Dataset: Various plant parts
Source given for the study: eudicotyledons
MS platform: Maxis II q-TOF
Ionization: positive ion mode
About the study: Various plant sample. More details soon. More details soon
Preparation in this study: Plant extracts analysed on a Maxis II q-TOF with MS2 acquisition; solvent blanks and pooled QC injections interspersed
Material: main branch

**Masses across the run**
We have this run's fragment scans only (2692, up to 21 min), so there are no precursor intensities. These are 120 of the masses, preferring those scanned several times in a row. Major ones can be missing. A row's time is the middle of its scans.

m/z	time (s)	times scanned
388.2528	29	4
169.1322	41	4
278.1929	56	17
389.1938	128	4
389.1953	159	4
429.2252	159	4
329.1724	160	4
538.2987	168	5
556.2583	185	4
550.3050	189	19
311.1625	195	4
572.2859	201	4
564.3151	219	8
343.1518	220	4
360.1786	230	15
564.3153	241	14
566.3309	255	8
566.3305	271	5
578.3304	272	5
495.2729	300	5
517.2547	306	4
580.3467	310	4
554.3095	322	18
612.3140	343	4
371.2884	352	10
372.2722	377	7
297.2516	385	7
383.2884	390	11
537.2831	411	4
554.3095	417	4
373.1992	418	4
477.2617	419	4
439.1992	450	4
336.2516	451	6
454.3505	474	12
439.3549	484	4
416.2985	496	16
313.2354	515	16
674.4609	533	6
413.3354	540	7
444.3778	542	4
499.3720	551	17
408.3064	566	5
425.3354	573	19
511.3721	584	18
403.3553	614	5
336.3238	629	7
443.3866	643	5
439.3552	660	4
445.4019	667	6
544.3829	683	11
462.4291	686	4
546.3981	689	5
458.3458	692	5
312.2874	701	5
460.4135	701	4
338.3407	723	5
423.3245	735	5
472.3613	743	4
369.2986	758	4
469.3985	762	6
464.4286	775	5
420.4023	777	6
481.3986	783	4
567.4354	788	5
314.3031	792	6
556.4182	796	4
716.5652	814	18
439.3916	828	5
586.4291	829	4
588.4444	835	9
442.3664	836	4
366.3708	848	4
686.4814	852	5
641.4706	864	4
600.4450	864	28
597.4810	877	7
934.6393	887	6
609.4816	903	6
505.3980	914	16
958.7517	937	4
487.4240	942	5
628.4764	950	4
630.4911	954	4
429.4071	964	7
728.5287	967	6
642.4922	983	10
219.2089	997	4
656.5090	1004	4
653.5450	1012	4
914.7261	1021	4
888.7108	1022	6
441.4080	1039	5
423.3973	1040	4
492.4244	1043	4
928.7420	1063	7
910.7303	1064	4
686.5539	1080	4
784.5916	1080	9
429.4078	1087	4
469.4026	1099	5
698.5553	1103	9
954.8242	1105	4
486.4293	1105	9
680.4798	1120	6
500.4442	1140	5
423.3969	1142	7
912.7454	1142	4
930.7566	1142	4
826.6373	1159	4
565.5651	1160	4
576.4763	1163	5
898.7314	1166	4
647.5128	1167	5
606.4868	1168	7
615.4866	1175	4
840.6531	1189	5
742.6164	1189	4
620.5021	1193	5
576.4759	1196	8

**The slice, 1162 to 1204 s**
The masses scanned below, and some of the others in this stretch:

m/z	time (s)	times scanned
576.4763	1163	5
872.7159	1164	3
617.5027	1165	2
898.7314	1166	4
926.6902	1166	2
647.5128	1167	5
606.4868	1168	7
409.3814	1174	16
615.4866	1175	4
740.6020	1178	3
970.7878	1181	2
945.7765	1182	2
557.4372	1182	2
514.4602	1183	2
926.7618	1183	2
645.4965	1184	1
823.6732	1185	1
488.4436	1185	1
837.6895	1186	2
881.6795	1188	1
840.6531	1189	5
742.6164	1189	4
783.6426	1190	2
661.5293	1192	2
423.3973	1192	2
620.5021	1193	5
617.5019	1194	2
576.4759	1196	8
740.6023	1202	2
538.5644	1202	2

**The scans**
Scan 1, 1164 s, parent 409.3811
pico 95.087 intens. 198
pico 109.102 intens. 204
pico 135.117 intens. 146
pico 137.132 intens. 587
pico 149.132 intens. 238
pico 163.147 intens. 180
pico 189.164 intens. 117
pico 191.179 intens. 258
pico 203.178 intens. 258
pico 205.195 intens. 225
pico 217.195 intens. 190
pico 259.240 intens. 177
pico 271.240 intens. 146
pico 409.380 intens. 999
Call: Composition C30H49+; not identified further.
Peak formulas, by exact mass:
  95.087: C7H11+
  109.102: C8H13+
  135.117: C10H15+
  137.132: C10H17+
  149.132: C11H17+
  163.147: C12H19+
  189.164: C14H21+
  191.179: C14H23+
  203.178: C15H23+
  205.195: C15H25+
  217.195: C16H25+
  259.240: C19H31+
  271.240: C20H31+
  409.380: C30H49+ precursor

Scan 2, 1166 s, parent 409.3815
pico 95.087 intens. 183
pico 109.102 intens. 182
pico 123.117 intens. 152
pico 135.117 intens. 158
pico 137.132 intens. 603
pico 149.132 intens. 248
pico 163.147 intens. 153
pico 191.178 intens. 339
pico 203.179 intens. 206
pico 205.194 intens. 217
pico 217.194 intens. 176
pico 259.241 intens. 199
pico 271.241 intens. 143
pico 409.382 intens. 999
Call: Composition C30H49+; not identified further.
Peak formulas, by exact mass:
  95.087: C7H11+
  109.102: C8H13+
  123.117: C9H15+
  135.117: C10H15+
  137.132: C10H17+
  149.132: C11H17+
  163.147: C12H19+
  191.178: C14H23+
  203.179: C15H23+
  205.194: C15H25+
  217.194: C16H25+
  259.241: C19H31+
  271.241: C20H31+
  409.382: C30H49+ precursor

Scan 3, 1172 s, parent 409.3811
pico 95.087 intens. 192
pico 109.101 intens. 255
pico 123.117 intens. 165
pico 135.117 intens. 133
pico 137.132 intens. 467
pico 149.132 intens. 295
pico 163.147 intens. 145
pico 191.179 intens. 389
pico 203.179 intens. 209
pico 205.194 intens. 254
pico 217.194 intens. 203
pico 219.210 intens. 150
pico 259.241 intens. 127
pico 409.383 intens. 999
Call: Composition C30H49+; not identified further.
Peak formulas, by exact mass:
  95.087: C7H11+
  109.101: C8H13+
  123.117: C9H15+
  135.117: C10H15+
  137.132: C10H17+
  149.132: C11H17+
  163.147: C12H19+
  191.179: C14H23+
  203.179: C15H23+
  205.194: C15H25+
  217.194: C16H25+
  219.210: C16H27+
  259.241: C19H31+
  409.383: C30H49+ precursor

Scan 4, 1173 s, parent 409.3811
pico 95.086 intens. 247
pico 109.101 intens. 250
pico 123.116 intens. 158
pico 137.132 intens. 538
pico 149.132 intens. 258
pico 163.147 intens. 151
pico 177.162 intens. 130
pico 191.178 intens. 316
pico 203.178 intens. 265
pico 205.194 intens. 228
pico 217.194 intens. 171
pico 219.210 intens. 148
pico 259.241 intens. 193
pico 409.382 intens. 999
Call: Composition C30H49+; not identified further.
Peak formulas, by exact mass:
  95.086: C7H11+
  109.101: C8H13+
  123.116: C9H15+
  137.132: C10H17+
  149.132: C11H17+
  163.147: C12H19+
  177.162: C13H21+
  191.178: C14H23+
  203.178: C15H23+
  205.194: C15H25+
  217.194: C16H25+
  219.210: C16H27+
  259.241: C19H31+
  409.382: C30H49+ precursor

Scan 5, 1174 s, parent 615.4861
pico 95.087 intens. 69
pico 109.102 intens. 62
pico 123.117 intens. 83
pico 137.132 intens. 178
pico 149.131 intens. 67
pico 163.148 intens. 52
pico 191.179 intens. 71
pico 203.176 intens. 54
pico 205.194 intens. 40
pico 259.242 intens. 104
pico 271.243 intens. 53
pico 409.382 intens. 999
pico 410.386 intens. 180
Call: By mass alone: 123.117 C9H15+, 109.102 C8H13+, 95.087 C7H11+.

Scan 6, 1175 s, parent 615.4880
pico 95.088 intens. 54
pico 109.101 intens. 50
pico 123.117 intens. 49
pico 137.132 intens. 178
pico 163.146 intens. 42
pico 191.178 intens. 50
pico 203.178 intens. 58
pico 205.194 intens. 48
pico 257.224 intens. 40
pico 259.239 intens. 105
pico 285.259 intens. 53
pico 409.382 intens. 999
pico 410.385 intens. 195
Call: Ion formula probably C37H68NaO5+.
Peak formulas, by exact mass:
  109.101: C8H13+
  123.117: C9H15+
  137.132: C10H17+
  285.259: C21H33+

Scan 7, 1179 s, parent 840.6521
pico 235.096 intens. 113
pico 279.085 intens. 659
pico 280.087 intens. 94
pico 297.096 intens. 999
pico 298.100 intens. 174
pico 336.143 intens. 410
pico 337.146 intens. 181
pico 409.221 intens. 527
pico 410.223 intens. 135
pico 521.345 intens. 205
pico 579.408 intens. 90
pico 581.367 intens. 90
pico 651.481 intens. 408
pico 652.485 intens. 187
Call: Ion formula probably C48H90NO10+.
Peak formulas, by exact mass:
  235.096: C13H15O4+
  279.085: C14H15O6+
  297.096: C14H17O7+
  336.143: C17H22NO6+
  409.221: C22H33O7+
  579.408: C30H59O10+
  651.481: C38H67O8+

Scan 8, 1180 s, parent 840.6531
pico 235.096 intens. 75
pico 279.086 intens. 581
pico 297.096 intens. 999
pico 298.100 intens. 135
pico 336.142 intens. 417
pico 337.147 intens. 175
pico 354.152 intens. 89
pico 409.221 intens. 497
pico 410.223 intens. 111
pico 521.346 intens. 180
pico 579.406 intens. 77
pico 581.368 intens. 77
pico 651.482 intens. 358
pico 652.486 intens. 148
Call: Ion formula probably C48H90NO10+.
Peak formulas, by exact mass:
  235.096: C13H15O4+
  279.086: C14H15O6+
  297.096: C14H17O7+
  336.142: C17H22NO6+
  354.152: C17H24NO7+
  409.221: C22H33O7+
  579.406: C30H59O10+
  651.482: C38H67O8+

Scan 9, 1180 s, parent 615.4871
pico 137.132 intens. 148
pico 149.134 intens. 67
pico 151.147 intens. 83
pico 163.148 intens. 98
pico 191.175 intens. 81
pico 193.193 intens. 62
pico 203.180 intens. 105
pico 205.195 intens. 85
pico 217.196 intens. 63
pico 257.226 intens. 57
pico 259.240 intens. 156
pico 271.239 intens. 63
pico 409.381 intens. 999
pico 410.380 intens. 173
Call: By mass alone: 163.148 C12H19+, 149.134 C11H17+.

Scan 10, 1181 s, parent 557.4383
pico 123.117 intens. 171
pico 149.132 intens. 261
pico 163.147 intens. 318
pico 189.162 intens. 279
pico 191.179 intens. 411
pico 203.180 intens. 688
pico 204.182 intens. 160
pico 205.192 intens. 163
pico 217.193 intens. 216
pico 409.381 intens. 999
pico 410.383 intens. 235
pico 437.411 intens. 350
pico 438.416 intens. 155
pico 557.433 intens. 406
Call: No annotation.

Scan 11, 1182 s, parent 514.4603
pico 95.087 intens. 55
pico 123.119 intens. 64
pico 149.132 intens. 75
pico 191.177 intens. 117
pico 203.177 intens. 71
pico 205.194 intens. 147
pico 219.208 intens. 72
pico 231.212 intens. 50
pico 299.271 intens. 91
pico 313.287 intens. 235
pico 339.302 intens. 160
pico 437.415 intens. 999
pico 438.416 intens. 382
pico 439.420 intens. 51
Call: Likely formula C34H56O2 ([M+NH4]+, ion C34H60NO2+).
Peak formulas, by exact mass:
  95.087: C7H11+
  149.132: C11H17+
  191.177: C14H23+
  203.177: C15H23+
  205.194: C15H25+
  219.208: C16H27+
  231.212: C17H27+
  299.271: C22H35+
  313.287: C23H37+
  339.302: C25H39+
  437.415: C32H53+ loss of C2H7NO2
Candidates for C34H56O2 [M+NH4]+, with the chance of each:
  CCC(CCC(C)C1CCC2(C)C3=C(CCC12C)C1(C)CCC(OC(C)=O)C(C)(C)C1CC3)=C(C)C, p=10%
  none of these, p=90%

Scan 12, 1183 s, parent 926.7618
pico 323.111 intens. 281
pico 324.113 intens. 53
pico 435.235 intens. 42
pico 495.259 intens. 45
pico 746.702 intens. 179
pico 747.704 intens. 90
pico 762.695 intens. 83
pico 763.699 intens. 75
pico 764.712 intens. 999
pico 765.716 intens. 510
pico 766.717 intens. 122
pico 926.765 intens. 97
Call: Losses from the precursor: C6H10O5 to 764.712, C6H12O6 to 746.702.

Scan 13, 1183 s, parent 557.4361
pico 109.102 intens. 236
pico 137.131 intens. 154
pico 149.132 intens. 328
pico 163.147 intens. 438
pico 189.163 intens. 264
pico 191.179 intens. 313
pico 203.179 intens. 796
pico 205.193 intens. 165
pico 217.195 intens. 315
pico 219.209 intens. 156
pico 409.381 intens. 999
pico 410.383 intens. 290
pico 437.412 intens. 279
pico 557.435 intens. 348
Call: Formula candidates: C39H57O2+ 0.51. Under C39H57O2+: assigned ions: 437.412 C32H53+, 409.381 C30H49+, 219.209 C16H27+, 217.195 C16H25+, 205.193 C15H25+, 203.179 C15H23+, 191.179 C14H23+, 189.163 C14H21+, 163.147 C12H19+, 149.132 C11H17+, 137.131 C10H17+, 109.102 C8H13+. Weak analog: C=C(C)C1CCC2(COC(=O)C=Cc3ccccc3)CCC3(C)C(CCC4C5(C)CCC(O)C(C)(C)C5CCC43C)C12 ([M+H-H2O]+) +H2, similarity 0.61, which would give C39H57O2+.

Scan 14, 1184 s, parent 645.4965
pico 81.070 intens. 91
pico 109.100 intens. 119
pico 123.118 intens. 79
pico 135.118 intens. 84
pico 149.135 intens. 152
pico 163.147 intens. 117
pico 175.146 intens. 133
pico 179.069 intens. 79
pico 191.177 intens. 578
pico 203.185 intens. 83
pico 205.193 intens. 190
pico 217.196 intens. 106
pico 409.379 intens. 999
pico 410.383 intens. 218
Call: By mass alone: 135.118 C10H15+, 123.118 C9H15+, 81.070 C6H9+.

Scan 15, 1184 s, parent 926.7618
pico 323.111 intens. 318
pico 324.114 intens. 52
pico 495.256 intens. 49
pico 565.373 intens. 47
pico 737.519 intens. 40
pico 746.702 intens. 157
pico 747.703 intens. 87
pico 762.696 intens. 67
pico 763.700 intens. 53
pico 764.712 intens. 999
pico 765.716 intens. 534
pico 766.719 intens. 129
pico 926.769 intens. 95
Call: Losses from the precursor: C6H10O5 to 764.712, C6H12O6 to 746.702.

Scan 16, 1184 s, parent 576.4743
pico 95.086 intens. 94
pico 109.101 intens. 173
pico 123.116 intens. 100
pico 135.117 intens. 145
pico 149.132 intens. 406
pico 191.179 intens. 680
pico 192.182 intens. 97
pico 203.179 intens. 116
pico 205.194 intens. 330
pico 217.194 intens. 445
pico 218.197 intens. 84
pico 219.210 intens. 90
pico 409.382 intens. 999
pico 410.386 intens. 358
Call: Likely formula C39H58O2 ([M+NH4]+, ion C39H62NO2+).
Peak formulas, by exact mass:
  95.086: C7H11+
  109.101: C8H13+
  123.116: C9H15+
  135.117: C10H15+
  149.132: C11H17+
  191.179: C14H23+
  203.179: C15H23+
  205.194: C15H25+
  217.194: C16H25+
  219.210: C16H27+
  409.382: C30H49+

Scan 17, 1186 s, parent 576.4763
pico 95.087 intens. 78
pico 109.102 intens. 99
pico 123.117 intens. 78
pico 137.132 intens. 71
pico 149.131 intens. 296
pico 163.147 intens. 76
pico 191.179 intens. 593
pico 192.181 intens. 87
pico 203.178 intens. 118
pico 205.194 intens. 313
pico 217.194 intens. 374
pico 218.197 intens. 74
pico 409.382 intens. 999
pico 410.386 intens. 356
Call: Likely formula C39H58O2 ([M+NH4]+, ion C39H62NO2+).
Peak formulas, by exact mass:
  95.087: C7H11+
  109.102: C8H13+
  123.117: C9H15+
  137.132: C10H17+
  149.131: C11H17+
  163.147: C12H19+
  191.179: C14H23+
  203.178: C15H23+
  205.194: C15H25+
  217.194: C16H25+
  409.382: C30H49+

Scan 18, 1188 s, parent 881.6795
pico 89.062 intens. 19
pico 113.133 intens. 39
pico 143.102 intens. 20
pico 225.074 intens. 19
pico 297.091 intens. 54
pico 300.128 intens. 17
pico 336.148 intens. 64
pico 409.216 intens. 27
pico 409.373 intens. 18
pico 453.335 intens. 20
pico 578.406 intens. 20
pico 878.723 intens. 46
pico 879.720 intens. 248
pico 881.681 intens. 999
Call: Ion formula probably C50H93N2O10+. Another ion of the same compound would help confirm this.

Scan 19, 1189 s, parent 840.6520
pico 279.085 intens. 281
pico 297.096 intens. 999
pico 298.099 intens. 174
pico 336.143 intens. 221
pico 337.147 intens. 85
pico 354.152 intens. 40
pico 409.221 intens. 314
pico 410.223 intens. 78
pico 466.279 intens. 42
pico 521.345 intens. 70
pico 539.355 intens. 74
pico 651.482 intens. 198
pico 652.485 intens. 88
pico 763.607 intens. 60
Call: Ion formula probably C48H90NO10+.
Peak formulas, by exact mass:
  279.085: C14H15O6+
  297.096: C14H17O7+
  336.143: C17H22NO6+
  354.152: C17H24NO7+
  409.221: C22H33O7+
  539.355: C30H51O8+
  651.482: C38H67O8+
  763.607: C46H83O8+ loss of C2H7NO2

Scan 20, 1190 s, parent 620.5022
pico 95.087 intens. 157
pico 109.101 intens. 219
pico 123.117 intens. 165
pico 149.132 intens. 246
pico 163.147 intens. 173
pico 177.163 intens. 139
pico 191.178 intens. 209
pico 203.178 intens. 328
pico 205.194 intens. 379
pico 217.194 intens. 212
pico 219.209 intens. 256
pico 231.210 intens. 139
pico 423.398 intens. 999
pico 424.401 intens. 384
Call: Ion formula probably C39H67NNaO3+. Another ion of the same compound would help confirm this.
Peak formulas, by exact mass:
  95.087: C7H11+
  109.101: C8H13+
  123.117: C9H15+
  149.132: C11H17+

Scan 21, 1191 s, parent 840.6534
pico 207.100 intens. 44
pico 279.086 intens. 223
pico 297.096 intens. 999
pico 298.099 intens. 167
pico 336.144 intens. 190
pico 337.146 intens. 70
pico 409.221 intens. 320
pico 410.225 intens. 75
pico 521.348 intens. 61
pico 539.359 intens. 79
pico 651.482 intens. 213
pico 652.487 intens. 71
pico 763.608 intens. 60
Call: Likely formula C48H86O10 ([M+NH4]+, ion C48H90NO10+).
Peak formulas, by exact mass:
  207.100: C12H15O3+
  279.086: C14H15O6+
  297.096: C14H17O7+
  336.144: C17H22NO6+
  409.221: C22H33O7+
  539.359: C30H51O8+
  651.482: C38H67O8+
  763.608: C46H83O8+ loss of C2H7NO2

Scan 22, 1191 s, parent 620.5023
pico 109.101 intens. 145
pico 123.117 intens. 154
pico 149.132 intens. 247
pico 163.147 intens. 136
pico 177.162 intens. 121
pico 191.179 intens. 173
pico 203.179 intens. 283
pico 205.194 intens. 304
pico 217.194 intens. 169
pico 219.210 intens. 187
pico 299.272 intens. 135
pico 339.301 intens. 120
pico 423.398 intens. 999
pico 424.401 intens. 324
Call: Ion formula probably C39H67NNaO3+. Another ion of the same compound would help confirm this.
Peak formulas, by exact mass:
  109.101: C8H13+
  123.117: C9H15+

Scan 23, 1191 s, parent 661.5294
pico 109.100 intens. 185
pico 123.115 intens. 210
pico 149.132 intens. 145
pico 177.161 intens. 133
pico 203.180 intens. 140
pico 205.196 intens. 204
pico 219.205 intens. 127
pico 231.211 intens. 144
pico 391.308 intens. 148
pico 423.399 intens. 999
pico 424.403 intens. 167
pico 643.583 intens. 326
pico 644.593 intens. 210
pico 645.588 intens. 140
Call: Unassigned.

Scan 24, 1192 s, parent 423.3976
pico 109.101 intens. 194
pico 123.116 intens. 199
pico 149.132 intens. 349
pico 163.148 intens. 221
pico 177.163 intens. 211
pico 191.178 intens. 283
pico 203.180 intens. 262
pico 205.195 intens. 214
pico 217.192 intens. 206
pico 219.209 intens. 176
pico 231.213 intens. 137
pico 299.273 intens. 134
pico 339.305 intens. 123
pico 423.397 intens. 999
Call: Ion formula probably C31H51+.
Peak formulas, by exact mass:
  109.101: C8H13+
  123.116: C9H15+
  149.132: C11H17+
  163.148: C12H19+
  177.163: C13H21+
  191.178: C14H23+
  203.180: C15H23+
  205.195: C15H25+
  217.192: C16H25+
  219.209: C16H27+
  299.273: C22H35+
  339.305: C25H39+ loss of C6H12
  423.397: C31H51+ precursor

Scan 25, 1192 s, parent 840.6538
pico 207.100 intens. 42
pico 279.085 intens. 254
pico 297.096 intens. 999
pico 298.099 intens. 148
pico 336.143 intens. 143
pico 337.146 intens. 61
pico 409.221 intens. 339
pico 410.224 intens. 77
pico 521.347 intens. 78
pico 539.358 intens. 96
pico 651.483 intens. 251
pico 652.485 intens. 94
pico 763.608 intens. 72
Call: Likely formula C48H86O10 ([M+NH4]+, ion C48H90NO10+).
Peak formulas, by exact mass:
  207.100: C12H15O3+
  279.085: C14H15O6+
  297.096: C14H17O7+
  336.143: C17H22NO6+
  409.221: C22H33O7+
  539.358: C30H51O8+
  651.483: C38H67O8+
  763.608: C46H83O8+ loss of C2H7NO2

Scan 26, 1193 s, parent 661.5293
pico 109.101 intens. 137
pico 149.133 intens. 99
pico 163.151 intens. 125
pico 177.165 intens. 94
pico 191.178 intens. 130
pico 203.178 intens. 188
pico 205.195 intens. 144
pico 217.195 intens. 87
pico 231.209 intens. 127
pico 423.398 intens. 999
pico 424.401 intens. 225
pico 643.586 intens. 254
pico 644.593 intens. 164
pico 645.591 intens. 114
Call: By mass alone: 149.133 C11H17+. Formula candidates: C43H69N2O3+ 0.08.

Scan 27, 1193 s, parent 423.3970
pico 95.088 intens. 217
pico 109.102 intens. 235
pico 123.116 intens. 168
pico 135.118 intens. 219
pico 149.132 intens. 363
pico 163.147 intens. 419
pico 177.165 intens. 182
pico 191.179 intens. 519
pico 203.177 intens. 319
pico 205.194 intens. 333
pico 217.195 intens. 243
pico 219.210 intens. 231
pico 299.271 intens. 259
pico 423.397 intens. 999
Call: Ion formula probably C31H51+. A better scan would help confirm this.
Peak formulas, by exact mass:
  109.102: C8H13+
  123.116: C9H15+
  135.118: C10H15+
  149.132: C11H17+
  163.147: C12H19+
  177.165: C13H21+
  191.179: C14H23+
  203.177: C15H23+
  205.194: C15H25+
  217.195: C16H25+
  219.210: C16H27+
  299.271: C22H35+
  423.397: C31H51+ precursor

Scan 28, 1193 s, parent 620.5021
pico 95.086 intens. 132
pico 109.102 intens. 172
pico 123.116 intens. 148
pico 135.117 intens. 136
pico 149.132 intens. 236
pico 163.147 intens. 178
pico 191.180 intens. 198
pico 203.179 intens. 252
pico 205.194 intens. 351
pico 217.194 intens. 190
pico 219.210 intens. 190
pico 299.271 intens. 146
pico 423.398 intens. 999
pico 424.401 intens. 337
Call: By mass alone: 109.102 C8H13+, 95.086 C7H11+. Formula candidates: C34H71NO6P+ 0.44; C41H66NO3+ 0.36.

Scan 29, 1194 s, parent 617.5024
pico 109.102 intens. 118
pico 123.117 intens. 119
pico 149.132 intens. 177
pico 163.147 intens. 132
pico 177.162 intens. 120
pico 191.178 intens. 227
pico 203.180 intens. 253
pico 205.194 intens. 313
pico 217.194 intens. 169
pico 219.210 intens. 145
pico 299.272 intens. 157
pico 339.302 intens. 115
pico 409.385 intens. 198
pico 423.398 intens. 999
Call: Ion formula probably C41H65N2O2+. Another ion of the same compound would help confirm this.
Peak formulas, by exact mass:
  109.102: C8H13+
  123.117: C9H15+
  149.132: C11H17+
  163.147: C12H19+
  177.162: C13H21+
  191.178: C14H23+
  203.180: C15H23+
  205.194: C15H25+
  217.194: C16H25+
  219.210: C16H27+
  409.385: C30H49+

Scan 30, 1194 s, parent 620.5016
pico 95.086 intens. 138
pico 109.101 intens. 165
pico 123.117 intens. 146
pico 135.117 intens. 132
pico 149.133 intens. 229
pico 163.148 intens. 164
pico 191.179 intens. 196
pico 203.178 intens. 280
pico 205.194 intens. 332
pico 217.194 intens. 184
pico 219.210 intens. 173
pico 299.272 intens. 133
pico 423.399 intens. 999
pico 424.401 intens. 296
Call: Ion formula probably C39H67NNaO3+. Another ion of the same compound would help confirm this.
Peak formulas, by exact mass:
  95.086: C7H11+
  109.101: C8H13+
  123.117: C9H15+
  135.117: C10H15+
  149.133: C11H17+
  163.148: C12H19+
  191.179: C14H23+

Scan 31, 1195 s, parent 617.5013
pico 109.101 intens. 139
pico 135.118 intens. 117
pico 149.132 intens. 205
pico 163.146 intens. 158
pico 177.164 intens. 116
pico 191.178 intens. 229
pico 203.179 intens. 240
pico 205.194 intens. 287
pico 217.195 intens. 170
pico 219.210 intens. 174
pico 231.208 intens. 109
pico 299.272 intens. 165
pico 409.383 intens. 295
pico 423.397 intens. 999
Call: Ion formula probably C41H65N2O2+. Another ion of the same compound would help confirm this.
Peak formulas, by exact mass:
  109.101: C8H13+
  135.118: C10H15+
  149.132: C11H17+
  163.146: C12H19+
  177.164: C13H21+
  191.178: C14H23+
  203.179: C15H23+
  205.194: C15H25+
  217.195: C16H25+
  219.210: C16H27+
  299.272: C22H35+

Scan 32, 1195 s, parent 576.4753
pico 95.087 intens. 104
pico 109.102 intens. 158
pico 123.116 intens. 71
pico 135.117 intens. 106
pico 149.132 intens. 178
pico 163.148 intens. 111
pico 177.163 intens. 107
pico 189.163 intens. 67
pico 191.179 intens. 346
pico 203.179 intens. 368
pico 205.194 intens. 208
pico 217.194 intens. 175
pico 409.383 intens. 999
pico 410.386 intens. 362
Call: Likely formula C39H58O2 ([M+NH4]+, ion C39H62NO2+). Likely class: Prenol lipids.
Peak formulas, by exact mass:
  95.087: C7H11+
  109.102: C8H13+
  123.116: C9H15+
  135.117: C10H15+
  149.132: C11H17+
  163.148: C12H19+
  177.163: C13H21+
  189.163: C14H21+
  191.179: C14H23+
  203.179: C15H23+
  205.194: C15H25+
  217.194: C16H25+
  409.383: C30H49+

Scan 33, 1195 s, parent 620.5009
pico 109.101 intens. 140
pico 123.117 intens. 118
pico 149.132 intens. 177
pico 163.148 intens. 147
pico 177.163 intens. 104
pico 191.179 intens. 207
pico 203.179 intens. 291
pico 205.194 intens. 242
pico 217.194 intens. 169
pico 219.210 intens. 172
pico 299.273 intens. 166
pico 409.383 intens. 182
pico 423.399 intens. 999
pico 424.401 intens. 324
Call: Ion formula probably C39H67NNaO3+. Another ion of the same compound would help confirm this.
Peak formulas, by exact mass:
  109.101: C8H13+
  123.117: C9H15+
  149.132: C11H17+
  163.148: C12H19+
  191.179: C14H23+

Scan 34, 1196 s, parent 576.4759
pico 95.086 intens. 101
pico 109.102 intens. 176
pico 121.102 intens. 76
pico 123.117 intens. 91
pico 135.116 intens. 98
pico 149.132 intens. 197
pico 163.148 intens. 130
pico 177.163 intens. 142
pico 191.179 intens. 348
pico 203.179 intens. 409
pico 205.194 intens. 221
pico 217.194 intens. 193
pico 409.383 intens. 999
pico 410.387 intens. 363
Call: Likely formula C39H58O2 ([M+NH4]+, ion C39H62NO2+). Likely class: Prenol lipids.
Peak formulas, by exact mass:
  95.086: C7H11+
  109.102: C8H13+
  121.102: C9H13+
  123.117: C9H15+
  135.116: C10H15+
  149.132: C11H17+
  163.148: C12H19+
  177.163: C13H21+
  191.179: C14H23+
  203.179: C15H23+
  205.194: C15H25+
  217.194: C16H25+
  409.383: C30H49+

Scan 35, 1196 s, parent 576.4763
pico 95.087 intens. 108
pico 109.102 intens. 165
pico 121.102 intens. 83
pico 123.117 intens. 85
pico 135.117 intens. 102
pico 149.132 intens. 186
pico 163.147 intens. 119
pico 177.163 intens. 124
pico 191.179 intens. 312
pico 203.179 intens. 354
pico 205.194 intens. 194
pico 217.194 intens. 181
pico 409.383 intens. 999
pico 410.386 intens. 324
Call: Likely formula C39H58O2 ([M+NH4]+, ion C39H62NO2+).
Peak formulas, by exact mass:
  95.087: C7H11+
  109.102: C8H13+
  121.102: C9H13+
  123.117: C9H15+
  135.117: C10H15+
  149.132: C11H17+
  163.147: C12H19+
  177.163: C13H21+
  191.179: C14H23+
  203.179: C15H23+
  205.194: C15H25+
  217.194: C16H25+
  409.383: C30H49+

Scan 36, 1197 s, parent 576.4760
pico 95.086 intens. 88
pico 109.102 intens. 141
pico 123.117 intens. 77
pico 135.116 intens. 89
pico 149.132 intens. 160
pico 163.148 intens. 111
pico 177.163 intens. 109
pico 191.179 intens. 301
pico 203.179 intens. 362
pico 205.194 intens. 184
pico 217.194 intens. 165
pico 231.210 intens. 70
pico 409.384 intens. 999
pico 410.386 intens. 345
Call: Likely formula C39H58O2 ([M+NH4]+, ion C39H62NO2+).
Peak formulas, by exact mass:
  95.086: C7H11+
  109.102: C8H13+
  123.117: C9H15+
  135.116: C10H15+
  149.132: C11H17+
  163.148: C12H19+
  177.163: C13H21+
  191.179: C14H23+
  203.179: C15H23+
  205.194: C15H25+
  217.194: C16H25+
  231.210: C17H27+
  409.384: C30H49+

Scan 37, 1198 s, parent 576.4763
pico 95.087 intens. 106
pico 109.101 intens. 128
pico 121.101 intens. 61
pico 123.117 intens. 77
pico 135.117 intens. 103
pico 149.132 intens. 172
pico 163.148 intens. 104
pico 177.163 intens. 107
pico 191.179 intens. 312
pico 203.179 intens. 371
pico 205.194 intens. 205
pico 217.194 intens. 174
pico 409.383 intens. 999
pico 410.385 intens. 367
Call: Likely formula C39H58O2 ([M+NH4]+, ion C39H62NO2+).
Peak formulas, by exact mass:
  95.087: C7H11+
  109.101: C8H13+
  121.101: C9H13+
  123.117: C9H15+
  135.117: C10H15+
  149.132: C11H17+
  163.148: C12H19+
  177.163: C13H21+
  191.179: C14H23+
  203.179: C15H23+
  205.194: C15H25+
  217.194: C16H25+
  409.383: C30H49+

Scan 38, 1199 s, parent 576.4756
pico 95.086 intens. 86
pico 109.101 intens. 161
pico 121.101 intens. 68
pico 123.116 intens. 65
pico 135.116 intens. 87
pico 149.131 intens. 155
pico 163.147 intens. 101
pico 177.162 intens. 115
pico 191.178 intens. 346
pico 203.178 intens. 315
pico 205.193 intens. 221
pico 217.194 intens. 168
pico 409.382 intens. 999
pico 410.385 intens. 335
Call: Likely formula C39H58O2 ([M+NH4]+, ion C39H62NO2+).
Peak formulas, by exact mass:
  95.086: C7H11+
  109.101: C8H13+
  121.101: C9H13+
  123.116: C9H15+
  135.116: C10H15+
  149.131: C11H17+
  163.147: C12H19+
  177.162: C13H21+
  191.178: C14H23+
  203.178: C15H23+
  205.193: C15H25+
  217.194: C16H25+
  409.382: C30H49+

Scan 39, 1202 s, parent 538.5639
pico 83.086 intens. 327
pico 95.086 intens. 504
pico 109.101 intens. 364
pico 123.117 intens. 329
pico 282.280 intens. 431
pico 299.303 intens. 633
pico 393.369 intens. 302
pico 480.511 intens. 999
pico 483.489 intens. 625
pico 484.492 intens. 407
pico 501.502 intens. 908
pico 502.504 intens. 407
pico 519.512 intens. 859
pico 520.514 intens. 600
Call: By mass alone: 95.086 C7H11+, 83.086 C6H11+.

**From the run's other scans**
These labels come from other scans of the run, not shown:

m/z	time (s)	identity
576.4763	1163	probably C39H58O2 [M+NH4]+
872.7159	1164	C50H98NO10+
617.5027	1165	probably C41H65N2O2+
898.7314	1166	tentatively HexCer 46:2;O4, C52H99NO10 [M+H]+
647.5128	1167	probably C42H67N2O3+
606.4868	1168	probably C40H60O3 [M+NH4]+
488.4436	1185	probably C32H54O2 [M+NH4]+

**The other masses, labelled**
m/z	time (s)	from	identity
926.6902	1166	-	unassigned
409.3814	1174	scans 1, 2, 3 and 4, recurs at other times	C30H49+ (perhaps background, or a peak's tail)
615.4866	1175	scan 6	tentatively C37H68NaO5+
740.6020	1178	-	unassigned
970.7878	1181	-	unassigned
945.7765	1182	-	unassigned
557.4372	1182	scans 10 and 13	unassigned
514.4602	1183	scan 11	probably C34H56O2 [M+NH4]+
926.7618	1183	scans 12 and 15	unassigned
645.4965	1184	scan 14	unassigned
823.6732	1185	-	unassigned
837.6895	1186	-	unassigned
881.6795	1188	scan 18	tentatively C50H93N2O10+
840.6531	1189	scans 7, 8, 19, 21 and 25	probably C48H86O10 [M+NH4]+
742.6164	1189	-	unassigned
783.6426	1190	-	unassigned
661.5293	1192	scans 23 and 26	unassigned
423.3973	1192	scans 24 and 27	tentatively C31H51+
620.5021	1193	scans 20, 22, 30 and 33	tentatively C39H67NNaO3+
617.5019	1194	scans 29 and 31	tentatively C41H65N2O2+
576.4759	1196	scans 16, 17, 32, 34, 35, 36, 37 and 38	probably C39H58O2 [M+NH4]+
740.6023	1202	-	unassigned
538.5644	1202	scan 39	unassigned